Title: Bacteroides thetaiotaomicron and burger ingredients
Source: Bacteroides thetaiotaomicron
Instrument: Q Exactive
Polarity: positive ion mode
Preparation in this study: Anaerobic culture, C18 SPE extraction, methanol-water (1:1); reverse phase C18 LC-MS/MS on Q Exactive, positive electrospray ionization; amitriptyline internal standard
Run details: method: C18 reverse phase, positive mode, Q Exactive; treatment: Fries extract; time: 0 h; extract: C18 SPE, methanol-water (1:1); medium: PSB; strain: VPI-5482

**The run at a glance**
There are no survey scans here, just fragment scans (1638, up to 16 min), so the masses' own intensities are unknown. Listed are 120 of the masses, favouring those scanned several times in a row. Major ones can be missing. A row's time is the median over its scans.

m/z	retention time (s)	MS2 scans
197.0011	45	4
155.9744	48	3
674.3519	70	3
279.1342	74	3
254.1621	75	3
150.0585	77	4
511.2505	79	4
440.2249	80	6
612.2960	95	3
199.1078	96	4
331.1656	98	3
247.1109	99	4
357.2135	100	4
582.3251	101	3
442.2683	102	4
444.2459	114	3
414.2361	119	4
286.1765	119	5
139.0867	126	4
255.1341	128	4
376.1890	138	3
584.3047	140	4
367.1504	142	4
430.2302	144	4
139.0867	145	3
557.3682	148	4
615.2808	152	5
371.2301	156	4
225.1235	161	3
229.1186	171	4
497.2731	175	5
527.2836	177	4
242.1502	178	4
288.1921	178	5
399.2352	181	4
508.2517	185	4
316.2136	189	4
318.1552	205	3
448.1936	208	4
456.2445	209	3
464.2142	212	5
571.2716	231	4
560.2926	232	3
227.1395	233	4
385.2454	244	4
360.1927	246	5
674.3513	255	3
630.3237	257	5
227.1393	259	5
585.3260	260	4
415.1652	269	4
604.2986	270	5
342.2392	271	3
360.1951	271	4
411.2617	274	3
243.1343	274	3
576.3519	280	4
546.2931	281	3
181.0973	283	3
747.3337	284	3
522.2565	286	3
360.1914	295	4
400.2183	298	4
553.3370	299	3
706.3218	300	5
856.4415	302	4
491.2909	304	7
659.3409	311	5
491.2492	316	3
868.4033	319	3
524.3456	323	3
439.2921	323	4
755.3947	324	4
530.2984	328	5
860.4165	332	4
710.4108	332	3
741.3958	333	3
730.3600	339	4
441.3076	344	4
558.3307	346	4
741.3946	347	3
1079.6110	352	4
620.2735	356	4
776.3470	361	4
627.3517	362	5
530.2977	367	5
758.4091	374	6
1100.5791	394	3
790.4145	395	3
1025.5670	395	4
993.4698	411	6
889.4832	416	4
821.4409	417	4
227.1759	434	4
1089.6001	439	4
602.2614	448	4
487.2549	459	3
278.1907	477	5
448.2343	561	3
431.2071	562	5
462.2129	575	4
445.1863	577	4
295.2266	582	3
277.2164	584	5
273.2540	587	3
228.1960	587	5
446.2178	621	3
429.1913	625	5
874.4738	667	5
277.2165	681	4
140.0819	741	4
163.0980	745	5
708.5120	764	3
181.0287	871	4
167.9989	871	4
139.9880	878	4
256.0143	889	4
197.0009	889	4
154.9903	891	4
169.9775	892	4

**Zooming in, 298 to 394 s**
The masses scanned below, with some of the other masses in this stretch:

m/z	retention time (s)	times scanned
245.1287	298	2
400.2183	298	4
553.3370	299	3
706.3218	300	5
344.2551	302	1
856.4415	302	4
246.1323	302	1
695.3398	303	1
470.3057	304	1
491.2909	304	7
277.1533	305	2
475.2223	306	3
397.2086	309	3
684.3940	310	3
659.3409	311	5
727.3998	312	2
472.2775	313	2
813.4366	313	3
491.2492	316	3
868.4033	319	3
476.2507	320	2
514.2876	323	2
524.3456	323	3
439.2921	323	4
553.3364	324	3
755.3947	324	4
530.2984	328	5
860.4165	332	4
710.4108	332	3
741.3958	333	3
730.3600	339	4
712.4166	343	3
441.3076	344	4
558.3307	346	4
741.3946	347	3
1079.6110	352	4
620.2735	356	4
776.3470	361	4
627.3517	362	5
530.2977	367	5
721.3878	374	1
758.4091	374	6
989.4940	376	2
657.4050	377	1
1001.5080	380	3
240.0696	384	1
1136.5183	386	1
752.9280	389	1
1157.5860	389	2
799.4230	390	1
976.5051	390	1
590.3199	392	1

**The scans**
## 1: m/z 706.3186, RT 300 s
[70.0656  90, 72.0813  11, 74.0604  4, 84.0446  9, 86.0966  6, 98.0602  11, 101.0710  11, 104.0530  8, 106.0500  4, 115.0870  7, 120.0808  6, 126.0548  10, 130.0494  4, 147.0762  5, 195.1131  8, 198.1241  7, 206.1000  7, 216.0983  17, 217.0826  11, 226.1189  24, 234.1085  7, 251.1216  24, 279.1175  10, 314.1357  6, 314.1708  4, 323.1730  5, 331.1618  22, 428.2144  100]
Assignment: Fragments with one fitting formula: 147.0762 C5H11N2O3+, 126.0548 C6H8NO2+, 120.0808 C8H10N+, 115.0870 C5H11N2O+, 101.0710 C4H9N2O+, 98.0602 C5H8NO+, 86.0966 C5H12N+, 84.0446 C4H6NO+, 72.0813 C4H10N+, 70.0656 C4H8N+. Formula: undetermined. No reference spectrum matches.

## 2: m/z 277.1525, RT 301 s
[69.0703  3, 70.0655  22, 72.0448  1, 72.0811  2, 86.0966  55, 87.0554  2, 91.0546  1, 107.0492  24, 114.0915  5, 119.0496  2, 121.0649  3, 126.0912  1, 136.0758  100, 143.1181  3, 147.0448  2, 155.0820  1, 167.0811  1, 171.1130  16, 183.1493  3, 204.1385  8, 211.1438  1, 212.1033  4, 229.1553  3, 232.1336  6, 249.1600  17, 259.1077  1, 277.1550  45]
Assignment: Likely formula C15H20N2O3 ([M+H]+, ion C15H21N2O3+). Estimated probability 0.78.
Peak assignments: 277.1550 C15H21N2O3+ precursor | 249.1600 C14H21N2O2+ (loss of CO) | 232.1336 C14H18NO2+ (loss of CH3NO) | 204.1385 C13H18NO+ (loss of C2H3NO2) | 171.1130 C8H15N2O2+ (loss of C7H6O) | 136.0758 C8H10NO+ (loss of C7H11NO2) | 114.0915 C6H12NO+ (loss of C9H9NO2) | 107.0492 C7H7O+ (loss of C8H14N2O2) | 86.0966 C5H12N+ (loss of C10H9NO3) | 70.0655 C4H8N+

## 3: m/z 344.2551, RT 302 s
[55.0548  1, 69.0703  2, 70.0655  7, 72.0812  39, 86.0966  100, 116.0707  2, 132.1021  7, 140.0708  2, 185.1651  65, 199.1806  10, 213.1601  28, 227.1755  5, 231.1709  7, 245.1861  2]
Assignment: Likely formula C17H33N3O4 ([M+H]+, ion C17H34N3O4+). Estimated probability 0.99. Likely class: Polypeptides.
Peak assignments: 231.1709 C11H23N2O3+ (loss of C6H11NO) | 227.1755 C12H23N2O2+ (loss of C5H11NO2) | 213.1601 C11H21N2O2+ (loss of C6H13NO2) | 199.1806 C11H23N2O+ (loss of C6H11NO3) | 185.1651 C10H21N2O+ (loss of C7H13NO3) | 132.1021 C6H14NO2+ | 86.0966 C5H12N+ | 72.0812 C4H10N+ | 70.0655 C4H8N+
Ranked candidates for C17H33N3O4 [M+H]+: 0.06 Val-Ile-Ile, CCC(C)C(NC(=O)C(NC(=O)C(N)C(C)C)C(C)CC)C(=O)O | 0.04 Val-Ile-Leu, CCC(C)C(NC(=O)C(N)C(C)C)C(=O)NC(CC(C)C)C(=O)O | 0.03 Val-Leu-Ile, CCC(C)C(NC(=O)C(CC(C)C)NC(=O)C(N)C(C)C)C(=O)O | 0.87 something else

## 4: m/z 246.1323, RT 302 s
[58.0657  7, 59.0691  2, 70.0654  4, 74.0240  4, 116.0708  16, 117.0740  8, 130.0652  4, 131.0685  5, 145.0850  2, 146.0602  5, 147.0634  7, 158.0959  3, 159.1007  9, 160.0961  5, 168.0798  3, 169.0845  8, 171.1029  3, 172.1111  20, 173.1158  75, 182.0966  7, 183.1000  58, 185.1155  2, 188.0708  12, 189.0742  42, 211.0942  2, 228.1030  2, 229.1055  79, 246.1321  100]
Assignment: Best ion formula, uncertain: C14H17N2O2+. The selected precursor is its M+1 isotope peak.

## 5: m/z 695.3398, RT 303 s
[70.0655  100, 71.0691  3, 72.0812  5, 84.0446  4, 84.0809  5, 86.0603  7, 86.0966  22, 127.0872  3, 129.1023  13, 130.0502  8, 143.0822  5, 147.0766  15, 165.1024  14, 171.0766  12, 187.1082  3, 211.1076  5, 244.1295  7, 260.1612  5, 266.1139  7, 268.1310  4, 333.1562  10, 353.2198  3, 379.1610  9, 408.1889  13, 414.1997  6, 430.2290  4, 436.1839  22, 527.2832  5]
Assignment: Best ion formula, uncertain: C30H47N8O11+. Estimated probability 0.72.
Peak assignments: 527.2832 C23H39N6O8+ (loss of C7H8N2O3) | 436.1839 C19H26N5O7+ | 414.1997 C17H28N5O7+ | 408.1889 C18H26N5O6+ | 268.1310 C13H14N7+ | 266.1139 C12H16N3O4+ | 244.1295 C10H18N3O4+ | 211.1076 C10H15N2O3+ | 171.0766 C7H11N2O3+ | 165.1024 C9H13N2O+ | 147.0766 C5H11N2O3+ | 143.0822 C6H11N2O2+ | 130.0502 C5H8NO3+ | 129.1023 C6H13N2O+ | 86.0966 C5H12N+ | 86.0603 C4H8NO+ | 84.0809 C5H10N+ | 84.0446 C4H6NO+ | 72.0812 C4H10N+ | 70.0655 C4H8N+

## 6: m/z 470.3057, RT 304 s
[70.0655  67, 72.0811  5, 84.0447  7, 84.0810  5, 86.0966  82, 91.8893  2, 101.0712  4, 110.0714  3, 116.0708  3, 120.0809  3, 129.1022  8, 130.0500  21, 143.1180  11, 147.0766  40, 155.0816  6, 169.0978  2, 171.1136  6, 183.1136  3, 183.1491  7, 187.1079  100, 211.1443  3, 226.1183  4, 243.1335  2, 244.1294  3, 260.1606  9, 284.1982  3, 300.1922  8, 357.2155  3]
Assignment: Fragments with one fitting formula: 171.1136 C8H15N2O2+, 155.0816 C7H11N2O2+, 147.0766 C5H11N2O3+, 143.1180 C7H15N2O+, 130.0500 C5H8NO3+, 129.1022 C6H13N2O+, 86.0966 C5H12N+, 84.0810 C5H10N+, 84.0447 C4H6NO+, 72.0811 C4H10N+, 70.0655 C4H8N+. Formula candidates: C24H44N3O4S+, score 0.15. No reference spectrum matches.

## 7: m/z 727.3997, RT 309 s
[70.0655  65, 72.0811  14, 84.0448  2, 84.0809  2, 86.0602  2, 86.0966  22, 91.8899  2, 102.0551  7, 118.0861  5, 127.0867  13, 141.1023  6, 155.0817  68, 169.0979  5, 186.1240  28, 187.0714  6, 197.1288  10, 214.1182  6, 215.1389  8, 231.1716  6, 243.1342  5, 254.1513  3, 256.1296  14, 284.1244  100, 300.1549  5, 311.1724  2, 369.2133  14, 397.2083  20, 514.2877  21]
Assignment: Best ion formula, uncertain: C32H55N8O11+. Estimated probability 0.64.
Peak assignments: 514.2877 C23H40N5O8+ | 300.1549 C13H22N3O5+ | 284.1244 C12H18N3O5+ | 256.1296 C11H18N3O4+ | 243.1342 C11H19N2O4+ | 215.1389 C10H19N2O3+ | 214.1182 C9H16N3O3+ | 197.1288 C10H17N2O2+ | 187.0714 C7H11N2O4+ | 186.1240 C8H16N3O2+ | 169.0979 C8H13N2O2+ | 155.0817 C7H11N2O2+ | 141.1023 C7H13N2O+ | 127.0867 C6H11N2O+ | 118.0861 C5H12NO2+ | 102.0551 C4H8NO2+ | 86.0966 C5H12N+ | 72.0811 C4H10N+ | 70.0655 C4H8N+

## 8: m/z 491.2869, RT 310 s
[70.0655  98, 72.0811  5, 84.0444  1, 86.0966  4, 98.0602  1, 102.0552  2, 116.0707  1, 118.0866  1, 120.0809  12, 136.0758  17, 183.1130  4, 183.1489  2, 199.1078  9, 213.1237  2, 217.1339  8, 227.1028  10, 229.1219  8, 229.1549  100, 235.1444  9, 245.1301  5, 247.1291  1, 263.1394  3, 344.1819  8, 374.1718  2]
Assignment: Likely formula C25H38N4O6 ([M+H]+, ion C25H39N4O6+). Estimated probability 0.89.
Peak assignments: 344.1819 C15H26N3O6+ (loss of C10H13N) | 235.1444 C13H19N2O2+ | 229.1549 C11H21N2O3+ | 229.1219 C15H17O2+ | 227.1028 C10H15N2O4+ | 217.1339 C13H17N2O+ | 199.1078 C9H15N2O3+ | 136.0758 C8H10NO+ | 120.0809 C8H10N+ | 72.0811 C4H10N+ | 70.0655 C4H8N+
Ranked candidates for C25H38N4O6 [M+H]+: 0.18 tyrosyl-l-valyl-l-prolyl-l-leucine, CC(C)CC(NC(=O)C1CCCN1C(=O)C(NC(=O)C(N)Cc1ccc(O)cc1)C(C)C)C(=O)O | 0.03 CCC(C)C(NC(=O)C1CCCN1C(=O)C(NC(=O)C(N)Cc1ccc(O)cc1)C(C)C)C(=O)O (in silico) | 0.79 something else

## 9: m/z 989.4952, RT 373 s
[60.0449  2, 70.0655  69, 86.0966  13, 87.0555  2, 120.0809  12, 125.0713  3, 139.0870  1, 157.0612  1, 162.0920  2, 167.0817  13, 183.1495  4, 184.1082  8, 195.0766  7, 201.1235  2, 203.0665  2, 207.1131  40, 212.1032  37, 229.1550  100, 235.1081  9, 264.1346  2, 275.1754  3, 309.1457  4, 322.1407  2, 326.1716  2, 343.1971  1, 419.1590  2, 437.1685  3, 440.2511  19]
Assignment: Best ion formula, uncertain: C45H69N10O15+. Estimated probability 0.81.
Peak assignments: 235.1081 C12H15N2O3+ | 229.1550 C11H21N2O3+ | 212.1032 C9H14N3O3+ | 207.1131 C11H15N2O2+ | 195.0766 C9H11N2O3+ | 184.1082 C8H14N3O2+ | 183.1495 C10H19N2O+ | 167.0817 C8H11N2O2+ | 120.0809 C8H10N+ | 86.0966 C5H12N+ | 70.0655 C4H8N+

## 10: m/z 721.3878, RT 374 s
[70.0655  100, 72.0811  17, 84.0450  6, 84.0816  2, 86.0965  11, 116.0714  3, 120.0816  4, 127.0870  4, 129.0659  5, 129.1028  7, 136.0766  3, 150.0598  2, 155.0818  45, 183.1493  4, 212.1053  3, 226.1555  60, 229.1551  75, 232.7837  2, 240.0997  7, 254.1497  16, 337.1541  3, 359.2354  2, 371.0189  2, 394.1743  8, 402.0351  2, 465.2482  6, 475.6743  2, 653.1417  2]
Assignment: Best ion formula, uncertain: C33H53N8O10+. Estimated probability 0.63.
Peak assignments: 465.2482 C25H37O8+ | 254.1497 C12H20N3O3+ | 240.0997 C11H10N7+ | 229.1551 C11H21N2O3+ | 226.1555 C11H20N3O2+ | 155.0818 C7H11N2O2+ | 129.1028 C6H13N2O+ | 129.0659 C5H9N2O2+ | 127.0870 C6H11N2O+ | 86.0965 C5H12N+ | 84.0450 C4H6NO+ | 72.0811 C4H10N+ | 70.0655 C4H8N+

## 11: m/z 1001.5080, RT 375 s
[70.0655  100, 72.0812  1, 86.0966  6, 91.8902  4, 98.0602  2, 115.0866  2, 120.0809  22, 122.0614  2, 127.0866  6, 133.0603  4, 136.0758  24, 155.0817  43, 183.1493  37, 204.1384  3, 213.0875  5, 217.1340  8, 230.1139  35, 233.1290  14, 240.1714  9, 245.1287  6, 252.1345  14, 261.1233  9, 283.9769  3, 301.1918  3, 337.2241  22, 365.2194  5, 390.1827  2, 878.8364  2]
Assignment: Tentatively CCC(C)C(NC(=O)C1CCCN1C(=O)CNC(=O)C1CCCN1C(=O)C(Cc1ccccc1)NC(=O)C1CCCN1C(=O)C(N)Cc1ccc(O)cc1)C(=O)N1CCCC1C(=O)NC(CC(N)=O)C(=O)O or a related isomer (C50H68N10O12, [M+H]+). Estimated probability 0.51.
Peak assignments: 337.2241 C17H29N4O3+ | 261.1233 C14H17N2O3+ | 252.1345 C12H18N3O3+ | 245.1287 C14H17N2O2+ | 240.1714 C12H22N3O2+ | 233.1290 C13H17N2O2+ | 230.1139 C9H16N3O4+ | 217.1340 C13H17N2O+ | 213.0875 C9H13N2O4+ | 183.1493 C10H19N2O+ | 155.0817 C7H11N2O2+ | 136.0758 C8H10NO+ | 127.0866 C6H11N2O+ | 120.0809 C8H10N+ | 86.0966 C5H12N+ | 70.0655 C4H8N+
Ranked candidates for C50H68N10O12 [M+H]+: 0.41 CCC(C)C(NC(=O)C1CCCN1C(=O)CNC(=O)C1CCCN1C(=O)C(Cc1ccccc1)NC(=O)C1CCCN1C(=O)C(N)Cc1ccc(O)cc1)C(=O)N1CCCC1C(=O)NC(CC(N)=O)C(=O)O | 0.59 something else

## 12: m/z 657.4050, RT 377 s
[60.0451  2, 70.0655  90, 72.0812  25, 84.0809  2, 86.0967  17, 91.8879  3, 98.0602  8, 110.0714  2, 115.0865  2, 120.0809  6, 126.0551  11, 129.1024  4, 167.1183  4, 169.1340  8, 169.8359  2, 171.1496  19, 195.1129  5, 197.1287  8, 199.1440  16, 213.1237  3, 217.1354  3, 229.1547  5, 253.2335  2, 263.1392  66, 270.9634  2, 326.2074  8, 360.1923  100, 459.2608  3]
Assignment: Fragments with one fitting formula: 171.1496 C9H19N2O+, 169.1340 C9H17N2O+, 126.0551 C6H8NO2+, 120.0809 C8H10N+, 98.0602 C5H8NO+, 86.0967 C5H12N+, 72.0812 C4H10N+, 70.0655 C4H8N+. Formula: undetermined. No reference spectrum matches.

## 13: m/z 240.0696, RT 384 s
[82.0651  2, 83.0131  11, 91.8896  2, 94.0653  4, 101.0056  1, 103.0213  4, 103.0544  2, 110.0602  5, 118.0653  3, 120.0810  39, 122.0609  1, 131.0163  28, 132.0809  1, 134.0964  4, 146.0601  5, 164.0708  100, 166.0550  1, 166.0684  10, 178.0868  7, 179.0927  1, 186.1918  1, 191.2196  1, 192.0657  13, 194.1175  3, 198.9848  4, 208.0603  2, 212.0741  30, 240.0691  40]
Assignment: Best ion formula, uncertain: C11H14NO3S+. Estimated probability 0.58.
Peak assignments: 240.0691 C11H14NO3S+ precursor | 212.0741 C10H14NO2S+ (loss of CO) | 192.0657 C10H10NO3+ (loss of CH4S) | 178.0868 C10H12NO2+ (loss of CH2OS) | 166.0684 C9H12NS+ (loss of C2H2O3) | 164.0708 C9H10NO2+ (loss of C2H4OS) | 146.0601 C9H8NO+ (loss of C2H6O2S) | 134.0964 C9H12N+ (loss of C2H2O3S) | 131.0163 C5H7O2S+ (loss of C6H7NO) | 120.0810 C8H10N+ (loss of C3H4O3S) | 110.0602 C6H8NO+ (loss of C5H6O2S) | 103.0213 C4H7OS+ (loss of C7H7NO2) | 94.0653 C6H8N+ (loss of C5H6O3S) | 83.0131 C4H3O2+ (loss of C7H11NOS)
Ranked candidates for C11H13NO3S [M+H]+: 0.10 CSCCC1C(=O)OCc2ccc(C=O)n21 | 0.90 something else

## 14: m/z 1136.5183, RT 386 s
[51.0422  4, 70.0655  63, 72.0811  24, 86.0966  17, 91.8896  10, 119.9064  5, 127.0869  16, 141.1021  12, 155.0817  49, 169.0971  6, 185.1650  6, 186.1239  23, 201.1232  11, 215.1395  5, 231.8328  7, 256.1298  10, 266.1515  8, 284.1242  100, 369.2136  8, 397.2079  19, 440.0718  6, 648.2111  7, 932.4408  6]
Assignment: Fragments with one fitting formula: 169.0971 C8H13N2O2+, 155.0817 C7H11N2O2+, 141.1021 C7H13N2O+, 127.0869 C6H11N2O+, 86.0966 C5H12N+, 72.0811 C4H10N+, 70.0655 C4H8N+. Formula: undetermined. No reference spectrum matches.

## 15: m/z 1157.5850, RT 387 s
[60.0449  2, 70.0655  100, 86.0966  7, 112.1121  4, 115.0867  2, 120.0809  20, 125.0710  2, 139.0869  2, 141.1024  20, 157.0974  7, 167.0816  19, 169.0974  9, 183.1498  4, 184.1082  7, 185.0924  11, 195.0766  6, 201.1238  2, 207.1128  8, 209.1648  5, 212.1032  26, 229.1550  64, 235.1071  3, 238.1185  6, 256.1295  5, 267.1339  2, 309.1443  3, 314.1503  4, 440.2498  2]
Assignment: Best ion formula, uncertain: C53H81N12O17+. Estimated probability 0.63.
Peak assignments: 314.1503 C17H20N3O3+ | 256.1295 C11H18N3O4+ | 238.1185 C11H16N3O3+ | 229.1550 C11H21N2O3+ | 212.1032 C9H14N3O3+ | 209.1648 C12H21N2O+ | 207.1128 C11H15N2O2+ | 195.0766 C9H11N2O3+ | 185.0924 C8H13N2O3+ | 184.1082 C8H14N3O2+ | 169.0974 C8H13N2O2+ | 167.0816 C8H11N2O2+ | 157.0974 C7H13N2O2+ | 141.1024 C7H13N2O+ | 120.0809 C8H10N+ | 86.0966 C5H12N+ | 70.0655 C4H8N+

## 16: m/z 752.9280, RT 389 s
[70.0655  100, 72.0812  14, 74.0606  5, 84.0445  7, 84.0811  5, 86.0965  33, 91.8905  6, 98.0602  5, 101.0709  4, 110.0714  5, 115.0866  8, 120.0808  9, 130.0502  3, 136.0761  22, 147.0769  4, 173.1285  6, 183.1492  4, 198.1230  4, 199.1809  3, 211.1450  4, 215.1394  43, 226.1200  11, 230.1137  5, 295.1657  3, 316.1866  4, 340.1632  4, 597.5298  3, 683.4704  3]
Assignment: Fragments with one fitting formula: 173.1285 C8H17N2O2+, 136.0761 C8H10NO+, 120.0808 C8H10N+, 115.0866 C5H11N2O+, 86.0965 C5H12N+, 84.0811 C5H10N+, 84.0445 C4H6NO+, 74.0606 C3H8NO+, 72.0812 C4H10N+, 70.0655 C4H8N+. Formula: undetermined. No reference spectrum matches.

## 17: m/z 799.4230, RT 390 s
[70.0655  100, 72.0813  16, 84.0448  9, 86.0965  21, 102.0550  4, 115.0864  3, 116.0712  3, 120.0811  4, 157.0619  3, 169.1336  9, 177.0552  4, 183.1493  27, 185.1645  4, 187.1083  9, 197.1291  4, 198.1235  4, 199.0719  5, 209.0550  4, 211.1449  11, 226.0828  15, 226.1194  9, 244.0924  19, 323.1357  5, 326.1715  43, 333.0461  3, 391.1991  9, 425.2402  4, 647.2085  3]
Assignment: Fragments with one fitting formula: 169.1336 C9H17N2O+, 86.0965 C5H12N+, 84.0448 C4H6NO+, 72.0813 C4H10N+, 70.0655 C4H8N+. Formula: undetermined. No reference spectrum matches.

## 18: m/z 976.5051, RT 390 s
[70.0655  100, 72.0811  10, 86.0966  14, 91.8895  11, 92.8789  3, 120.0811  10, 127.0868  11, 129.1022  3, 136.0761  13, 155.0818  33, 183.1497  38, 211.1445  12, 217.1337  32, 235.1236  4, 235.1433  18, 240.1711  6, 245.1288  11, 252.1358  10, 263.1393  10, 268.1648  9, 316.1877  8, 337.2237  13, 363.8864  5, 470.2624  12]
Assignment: Fragments with one fitting formula: 155.0818 C7H11N2O2+, 136.0761 C8H10NO+, 127.0868 C6H11N2O+, 120.0811 C8H10N+, 86.0966 C5H12N+, 72.0811 C4H10N+, 70.0655 C4H8N+. Formula: undetermined. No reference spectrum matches.

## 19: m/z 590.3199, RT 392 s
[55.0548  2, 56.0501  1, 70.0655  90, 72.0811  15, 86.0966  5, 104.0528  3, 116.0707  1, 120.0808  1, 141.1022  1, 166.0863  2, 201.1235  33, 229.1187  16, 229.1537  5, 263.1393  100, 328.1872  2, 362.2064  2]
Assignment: Tentatively CC(C)CC(N)C(=O)NC(C(=O)NC(Cc1ccccc1)C(=O)N1CCCC1C(=O)NC(CC(=O)O)C(=O)O)C(C)C or a related isomer (C29H43N5O8, [M+H]+). Estimated probability 0.51.
Peak assignments: 263.1393 C14H19N2O3+ | 229.1187 C10H17N2O4+ | 201.1235 C9H17N2O3+ | 86.0966 C5H12N+ | 72.0811 C4H10N+ | 70.0655 C4H8N+

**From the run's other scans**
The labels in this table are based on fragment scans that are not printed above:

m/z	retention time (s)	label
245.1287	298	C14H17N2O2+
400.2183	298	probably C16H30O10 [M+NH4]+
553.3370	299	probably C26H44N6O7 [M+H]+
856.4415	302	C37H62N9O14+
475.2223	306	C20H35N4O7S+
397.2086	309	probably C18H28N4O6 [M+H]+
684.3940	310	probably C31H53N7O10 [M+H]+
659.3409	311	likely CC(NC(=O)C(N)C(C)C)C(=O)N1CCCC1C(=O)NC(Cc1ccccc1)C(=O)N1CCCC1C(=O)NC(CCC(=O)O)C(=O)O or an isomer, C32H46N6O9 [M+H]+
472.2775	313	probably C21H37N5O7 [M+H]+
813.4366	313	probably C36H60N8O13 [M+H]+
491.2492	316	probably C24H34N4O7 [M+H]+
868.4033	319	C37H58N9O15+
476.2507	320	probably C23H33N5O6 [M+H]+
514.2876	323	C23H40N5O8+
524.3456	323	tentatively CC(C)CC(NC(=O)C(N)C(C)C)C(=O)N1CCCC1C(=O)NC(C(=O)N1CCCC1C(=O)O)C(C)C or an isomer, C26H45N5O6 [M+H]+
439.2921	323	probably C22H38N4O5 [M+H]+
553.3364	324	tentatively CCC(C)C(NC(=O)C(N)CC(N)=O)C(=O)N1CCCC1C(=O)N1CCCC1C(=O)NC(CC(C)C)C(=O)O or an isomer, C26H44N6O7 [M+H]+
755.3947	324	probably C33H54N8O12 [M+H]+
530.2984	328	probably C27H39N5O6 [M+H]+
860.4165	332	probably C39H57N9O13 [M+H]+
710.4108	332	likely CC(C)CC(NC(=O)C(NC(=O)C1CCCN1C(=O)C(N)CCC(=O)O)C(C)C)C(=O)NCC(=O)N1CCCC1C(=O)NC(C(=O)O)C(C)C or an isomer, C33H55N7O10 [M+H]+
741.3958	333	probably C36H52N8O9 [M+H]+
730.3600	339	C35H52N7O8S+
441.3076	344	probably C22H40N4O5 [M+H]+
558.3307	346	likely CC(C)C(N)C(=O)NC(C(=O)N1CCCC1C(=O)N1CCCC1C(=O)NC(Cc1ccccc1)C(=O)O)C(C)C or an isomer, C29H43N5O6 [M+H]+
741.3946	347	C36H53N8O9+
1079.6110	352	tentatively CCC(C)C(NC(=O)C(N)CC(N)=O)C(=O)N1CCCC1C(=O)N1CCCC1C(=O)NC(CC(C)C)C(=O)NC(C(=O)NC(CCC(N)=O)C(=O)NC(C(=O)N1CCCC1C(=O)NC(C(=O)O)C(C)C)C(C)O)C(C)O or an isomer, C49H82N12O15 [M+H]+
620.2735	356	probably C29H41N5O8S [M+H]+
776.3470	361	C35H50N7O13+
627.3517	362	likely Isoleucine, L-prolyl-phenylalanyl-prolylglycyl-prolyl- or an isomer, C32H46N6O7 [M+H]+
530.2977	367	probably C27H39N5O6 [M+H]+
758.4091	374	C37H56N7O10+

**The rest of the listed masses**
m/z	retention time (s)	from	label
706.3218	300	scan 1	unassigned
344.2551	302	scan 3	probably C17H33N3O4 [M+H]+
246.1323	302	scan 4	perhaps an isotope peak of C14H17N2O2+
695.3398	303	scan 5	tentatively C30H47N8O11+
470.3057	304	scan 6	unassigned
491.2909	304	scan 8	probably C25H38N4O6 [M+H]+
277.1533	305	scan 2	probably C15H20N2O3 [M+H]+
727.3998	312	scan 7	tentatively C32H55N8O11+
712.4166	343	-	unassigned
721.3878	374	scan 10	tentatively C33H53N8O10+
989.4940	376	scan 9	tentatively C45H69N10O15+
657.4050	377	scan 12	unassigned
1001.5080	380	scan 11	tentatively CCC(C)C(NC(=O)C1CCCN1C(=O)CNC(=O)C1CCCN1C(=O)C(Cc1ccccc1)NC(=O)C1CCCN1C(=O)C(N)Cc1ccc(O)cc1)C(=O)N1CCCC1C(=O)NC(CC(N)=O)C(=O)O or an isomer, C50H68N10O12 [M+H]+
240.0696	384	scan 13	tentatively C11H14NO3S+
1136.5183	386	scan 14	unassigned
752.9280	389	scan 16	unassigned
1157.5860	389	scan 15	tentatively C53H81N12O17+
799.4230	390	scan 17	unassigned
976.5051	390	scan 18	unassigned
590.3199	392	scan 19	tentatively CC(C)CC(N)C(=O)NC(C(=O)NC(Cc1ccccc1)C(=O)N1CCCC1C(=O)NC(CC(=O)O)C(=O)O)C(C)C or an isomer, C29H43N5O8 [M+H]+